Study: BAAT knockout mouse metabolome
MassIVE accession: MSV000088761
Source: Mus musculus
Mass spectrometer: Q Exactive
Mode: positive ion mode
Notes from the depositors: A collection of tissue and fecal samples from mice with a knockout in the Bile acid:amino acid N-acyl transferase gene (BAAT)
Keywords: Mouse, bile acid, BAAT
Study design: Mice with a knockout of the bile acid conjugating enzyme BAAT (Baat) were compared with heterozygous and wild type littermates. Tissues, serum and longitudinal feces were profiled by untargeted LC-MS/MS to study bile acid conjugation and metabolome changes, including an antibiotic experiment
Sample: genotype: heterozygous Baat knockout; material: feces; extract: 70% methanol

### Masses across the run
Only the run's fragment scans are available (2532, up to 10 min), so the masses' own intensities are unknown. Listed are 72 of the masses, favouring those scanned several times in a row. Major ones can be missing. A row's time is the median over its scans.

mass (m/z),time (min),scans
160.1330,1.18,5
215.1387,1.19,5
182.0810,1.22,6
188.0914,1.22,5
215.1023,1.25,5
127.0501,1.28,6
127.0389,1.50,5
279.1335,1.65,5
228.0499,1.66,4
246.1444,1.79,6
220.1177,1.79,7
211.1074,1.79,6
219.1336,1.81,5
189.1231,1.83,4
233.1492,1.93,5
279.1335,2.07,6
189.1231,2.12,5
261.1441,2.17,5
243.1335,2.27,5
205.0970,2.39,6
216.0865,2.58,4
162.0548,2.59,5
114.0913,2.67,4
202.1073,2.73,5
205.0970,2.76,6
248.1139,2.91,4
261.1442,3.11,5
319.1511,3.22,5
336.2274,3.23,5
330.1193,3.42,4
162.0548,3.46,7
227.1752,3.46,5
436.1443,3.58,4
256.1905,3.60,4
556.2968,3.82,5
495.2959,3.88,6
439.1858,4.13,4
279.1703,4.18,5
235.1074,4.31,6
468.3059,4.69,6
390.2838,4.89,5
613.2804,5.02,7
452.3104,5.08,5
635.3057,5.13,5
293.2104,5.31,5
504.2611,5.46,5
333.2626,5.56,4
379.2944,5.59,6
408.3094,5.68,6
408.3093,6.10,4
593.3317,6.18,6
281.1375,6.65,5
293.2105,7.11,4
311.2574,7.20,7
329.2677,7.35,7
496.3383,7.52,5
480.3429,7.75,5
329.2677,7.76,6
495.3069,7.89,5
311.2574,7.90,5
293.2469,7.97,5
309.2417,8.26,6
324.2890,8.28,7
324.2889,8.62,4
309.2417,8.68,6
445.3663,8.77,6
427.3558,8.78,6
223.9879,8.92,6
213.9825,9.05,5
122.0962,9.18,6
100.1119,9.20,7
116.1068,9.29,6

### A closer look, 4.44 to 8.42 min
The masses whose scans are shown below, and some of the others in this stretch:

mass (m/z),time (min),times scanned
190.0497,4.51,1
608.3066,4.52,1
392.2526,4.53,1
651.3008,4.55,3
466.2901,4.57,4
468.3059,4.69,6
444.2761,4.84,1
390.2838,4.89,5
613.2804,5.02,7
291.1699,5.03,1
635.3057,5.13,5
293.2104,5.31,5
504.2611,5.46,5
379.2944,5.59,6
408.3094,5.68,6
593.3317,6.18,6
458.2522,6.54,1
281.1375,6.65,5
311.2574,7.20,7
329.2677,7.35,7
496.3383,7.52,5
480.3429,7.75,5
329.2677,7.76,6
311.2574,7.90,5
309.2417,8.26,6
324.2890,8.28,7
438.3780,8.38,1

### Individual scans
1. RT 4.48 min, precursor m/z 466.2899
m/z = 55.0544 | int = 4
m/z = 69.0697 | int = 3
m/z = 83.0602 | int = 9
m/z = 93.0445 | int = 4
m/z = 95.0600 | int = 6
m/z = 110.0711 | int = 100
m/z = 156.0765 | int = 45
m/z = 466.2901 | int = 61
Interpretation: Best ion formula, uncertain: C24H40N3O6+. Confidence 0.64. Class: Carboxylic acids and derivatives.
Peak formulas, by exact mass: 83.0602: C4H7N2+; 93.0445: C5H5N2+; 95.0600: C5H7N2+; 110.0711: C5H8N3+; 156.0765: C6H10N3O2+; 466.2901: C24H40N3O6+ precursor

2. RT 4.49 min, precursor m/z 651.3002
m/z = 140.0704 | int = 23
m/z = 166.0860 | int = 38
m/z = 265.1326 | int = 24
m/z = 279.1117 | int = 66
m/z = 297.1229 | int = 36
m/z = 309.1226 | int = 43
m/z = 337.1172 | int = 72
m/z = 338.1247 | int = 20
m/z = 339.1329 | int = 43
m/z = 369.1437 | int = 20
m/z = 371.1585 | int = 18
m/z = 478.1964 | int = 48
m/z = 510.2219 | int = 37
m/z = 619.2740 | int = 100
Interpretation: Likely formula C34H42N4O9 ([M+H]+, ion C34H43N4O9+). Confidence 0.81. Class: Tetrapyrroles and derivatives.
Peak formulas, by exact mass: 140.0704: C7H10NO2+; 166.0860: C9H12NO2+; 265.1326: C17H17N2O+; 279.1117: C17H15N2O2+; 297.1229: C17H17N2O3+; 309.1226: C18H17N2O3+; 337.1172: C19H17N2O4+; 338.1247: C19H18N2O4+•; 339.1329: C19H19N2O4+; 369.1437: C20H21N2O5+; 371.1585: C20H23N2O5+; 478.1964: C26H28N3O6+; 510.2219: C27H32N3O7+; 619.2740: C33H39N4O8+ (loss of CH4O)
Structure candidates for C34H42N4O9 [M+H]+, most likely first: COC(=O)C1C(=O)c2c([nH]c(CC3NC(=O)C(C)=C3CCO)c2C)C1c1[nH]c(CC2NC(=O)C(CCO)=C2C)c(C)c1CCC(=O)O (in silico): 0.06; COC(=O)C1C(=O)c2c([nH]c(Cc3[nH]c(C=O)c(C)c3CCO)c2C)C1c1[nH]c(CC2NC(=O)C(CO)C2C)c(C)c1CCC(=O)O (in silico): 0.04; other: 0.90

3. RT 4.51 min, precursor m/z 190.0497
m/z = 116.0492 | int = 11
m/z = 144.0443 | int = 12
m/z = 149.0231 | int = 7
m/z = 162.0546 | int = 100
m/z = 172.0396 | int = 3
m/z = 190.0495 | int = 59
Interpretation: Likely Kynurenic acid, O=C(O)c1cc(=O)c2ccccc2[nH]1 (C10H7NO3, [M+H]+). Confidence 0.78. Class: Quinolines and derivatives.
Peak formulas, by exact mass: 116.0492: C8H6N+ (loss of C2H2O3); 144.0443: C9H6NO+ (loss of CH2O2); 149.0231: C8H5O3+ (loss of C2H3N); 162.0546: C9H8NO2+ (loss of CO); 190.0495: C10H8NO3+ precursor
Structure candidates for C10H7NO3 [M+H]+, most likely first: Kynurenic acid, O=C(O)c1cc(=O)c2ccccc2[nH]1: 0.78; 8-hydroxy-2-quinolinecarboxylic acid, O=C(O)c1ccc2cccc(O)c2n1: 0.05; other: 0.17

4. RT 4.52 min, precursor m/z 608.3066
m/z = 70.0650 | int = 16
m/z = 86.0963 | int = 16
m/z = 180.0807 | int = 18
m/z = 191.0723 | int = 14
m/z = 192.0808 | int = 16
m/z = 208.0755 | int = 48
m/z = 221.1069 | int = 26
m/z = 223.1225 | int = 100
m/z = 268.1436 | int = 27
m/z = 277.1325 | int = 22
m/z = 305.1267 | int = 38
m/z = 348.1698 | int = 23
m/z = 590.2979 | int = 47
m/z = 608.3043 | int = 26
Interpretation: Likely formula C32H41N5O7 ([M+H]+, ion C32H42N5O7+). Confidence 0.86.
Peak formulas, by exact mass: 70.0650: C4H8N+; 86.0963: C5H12N+; 180.0807: C13H10N+; 191.0723: C14H9N+•; 192.0808: C14H10N+; 208.0755: C14H10NO+; 221.1069: C15H13N2+; 223.1225: C15H15N2+; 268.1436: C16H18N3O+; 277.1325: C18H17N2O+; 348.1698: C21H22N3O2+; 590.2979: C32H40N5O6+ (loss of H2O); 608.3043: C32H42N5O7+ precursor

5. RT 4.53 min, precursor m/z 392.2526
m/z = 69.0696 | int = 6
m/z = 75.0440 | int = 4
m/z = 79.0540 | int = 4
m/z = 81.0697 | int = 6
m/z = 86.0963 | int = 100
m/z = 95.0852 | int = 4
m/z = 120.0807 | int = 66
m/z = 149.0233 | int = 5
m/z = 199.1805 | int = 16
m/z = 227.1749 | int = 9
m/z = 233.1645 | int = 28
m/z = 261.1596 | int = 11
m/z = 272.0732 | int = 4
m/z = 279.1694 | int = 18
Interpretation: Tentatively Leu-Leu-Phe, CC(C)CC(N)C(=O)NC(CC(C)C)C(=O)NC(Cc1ccccc1)C(=O)O or a related isomer (C21H33N3O4, [M+H]+). Confidence 0.52. Class: Polypeptides.
Peak formulas, by exact mass: 69.0696: C5H9+; 75.0440: C3H7O2+; 81.0697: C6H9+; 86.0963: C5H12N+; 120.0807: C8H10N+; 149.0233: C8H5O3+; 199.1805: C11H23N2O+; 227.1749: C12H23N2O2+; 233.1645: C14H21N2O+; 261.1596: C15H21N2O2+; 279.1694: C15H23N2O3+
Structure candidates for C21H33N3O4 [M+H]+, most likely first: Leu-Leu-Phe, CC(C)CC(N)C(=O)NC(CC(C)C)C(=O)NC(Cc1ccccc1)C(=O)O: 0.21; Ile-Leu-Phe, CCC(C)C(N)C(=O)NC(CC(C)C)C(=O)NC(Cc1ccccc1)C(=O)O: 0.05; Leu-Ile-Phe, CCC(C)C(NC(=O)C(N)CC(C)C)C(=O)NC(Cc1ccccc1)C(=O)O: 0.05; Ile-Ile-Phe, CCC(C)C(N)C(=O)NC(C(=O)NC(Cc1ccccc1)C(=O)O)C(C)CC: 0.04; other: 0.65

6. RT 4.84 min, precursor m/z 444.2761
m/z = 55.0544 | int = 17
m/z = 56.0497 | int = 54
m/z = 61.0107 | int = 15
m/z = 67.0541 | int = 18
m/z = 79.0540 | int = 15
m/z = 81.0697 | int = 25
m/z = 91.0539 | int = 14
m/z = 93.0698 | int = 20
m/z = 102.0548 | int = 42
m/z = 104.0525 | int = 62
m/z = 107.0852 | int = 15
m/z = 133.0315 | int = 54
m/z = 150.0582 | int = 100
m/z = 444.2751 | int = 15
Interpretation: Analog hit: FA 16:1 amide of methionine | [M+H]+ | delta +58.0055 | +C2H2O2. Formula C23H41NO5S, [M+H]+. The formula is firmer than the structure.
Peak formulas, by exact mass: 55.0544: C4H7+; 56.0497: C3H6N+; 61.0107: C2H5S+; 67.0541: C5H7+; 79.0540: C6H7+; 81.0697: C6H9+; 91.0539: C7H7+; 93.0698: C7H9+; 102.0548: C4H8NO2+; 104.0525: C4H10NS+; 107.0852: C8H11+; 133.0315: C5H9O2S+; 150.0582: C5H12NO2S+; 444.2751: C23H42NO5S+ precursor

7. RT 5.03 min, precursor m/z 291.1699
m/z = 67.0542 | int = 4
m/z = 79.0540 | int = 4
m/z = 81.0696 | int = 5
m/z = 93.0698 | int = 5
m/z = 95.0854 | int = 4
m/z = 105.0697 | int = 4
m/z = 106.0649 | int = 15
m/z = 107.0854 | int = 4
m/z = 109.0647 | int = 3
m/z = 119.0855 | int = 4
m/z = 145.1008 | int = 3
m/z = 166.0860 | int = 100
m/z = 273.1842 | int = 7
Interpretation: Best formula C16H22N2O3 as [M+H]+; not identified further.
Peak formulas, by exact mass: 67.0542: C5H7+; 81.0696: C6H9+; 93.0698: C7H9+; 106.0649: C7H8N+; 119.0855: C9H11+; 166.0860: C9H12NO2+

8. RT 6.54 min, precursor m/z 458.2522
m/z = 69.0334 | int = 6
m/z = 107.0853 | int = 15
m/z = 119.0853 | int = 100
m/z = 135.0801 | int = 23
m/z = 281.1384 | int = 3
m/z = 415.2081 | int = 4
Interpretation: Level 3: related to the [M+NH4]+ ion of Eplerenone, COC(=O)C1C=C2CC(=O)CCC2(C)C23OC2CC2(C)C(CCC24CCC(=O)O4)C13, with +C2H2 (+26.0157 Da). That gives C26H32O6 ([M+NH4]+). Suggests C2H2 more (two carbons and a double bond).
Peak formulas, by exact mass: 69.0334: C4H5O+; 107.0853: C8H11+; 119.0853: C9H11+; 135.0801: C9H11O+; 281.1384: C15H21O5+

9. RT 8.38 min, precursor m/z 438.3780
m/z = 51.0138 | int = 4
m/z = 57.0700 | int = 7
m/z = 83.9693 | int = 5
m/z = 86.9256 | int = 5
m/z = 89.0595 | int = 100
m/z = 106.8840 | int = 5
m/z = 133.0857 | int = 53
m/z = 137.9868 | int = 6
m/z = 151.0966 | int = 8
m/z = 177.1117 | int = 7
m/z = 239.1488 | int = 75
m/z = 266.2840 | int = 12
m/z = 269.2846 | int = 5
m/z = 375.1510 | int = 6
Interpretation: Likely formula C23H48O6 ([M+NH4]+, ion C23H52NO6+). Confidence 0.92. Class: Organooxygen compounds.
Peak formulas, by exact mass: 57.0700: C4H9+; 151.0966: C6H15O4+; 239.1488: C10H23O6+
Structure candidates for C23H48O6 [M+NH4]+, most likely first: 2-[2-[2-[2-(2-tridecoxyethoxy)ethoxy]ethoxy]ethoxy]ethanol, CCCCCCCCCCCCCOCCOCCOCCOCCOCCO: 0.22; CCCCCCCCCCCC(C)OCCOCCOCCOCCOCCO (in silico): 0.05; other: 0.73

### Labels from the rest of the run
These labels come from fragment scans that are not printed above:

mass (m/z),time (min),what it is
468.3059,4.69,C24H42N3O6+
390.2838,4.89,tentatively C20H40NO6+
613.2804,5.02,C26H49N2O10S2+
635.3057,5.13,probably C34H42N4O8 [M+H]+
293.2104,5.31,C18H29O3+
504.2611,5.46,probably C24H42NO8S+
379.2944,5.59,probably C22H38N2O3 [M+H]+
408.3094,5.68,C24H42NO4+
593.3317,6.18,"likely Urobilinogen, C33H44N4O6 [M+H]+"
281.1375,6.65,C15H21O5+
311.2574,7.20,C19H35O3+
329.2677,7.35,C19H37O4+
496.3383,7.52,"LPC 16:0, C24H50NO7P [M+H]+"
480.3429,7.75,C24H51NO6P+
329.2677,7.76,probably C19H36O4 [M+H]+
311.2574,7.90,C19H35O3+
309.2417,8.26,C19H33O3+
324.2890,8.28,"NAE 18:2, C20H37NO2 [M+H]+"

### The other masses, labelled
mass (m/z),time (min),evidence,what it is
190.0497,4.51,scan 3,"likely Kynurenic acid, C10H7NO3 [M+H]+"
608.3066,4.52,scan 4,probably C32H41N5O7 [M+H]+
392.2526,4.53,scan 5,"tentatively Leu-Leu-Phe or an isomer, C21H33N3O4 [M+H]+"
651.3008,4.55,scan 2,probably C34H42N4O9 [M+H]+
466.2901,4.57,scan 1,tentatively C24H40N3O6+
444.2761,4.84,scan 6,probably C23H41NO5S [M+H]+
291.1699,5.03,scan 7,probably C16H22N2O3 [M+H]+
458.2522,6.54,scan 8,probably C26H32O6 [M+NH4]+
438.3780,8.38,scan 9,probably C23H48O6 [M+NH4]+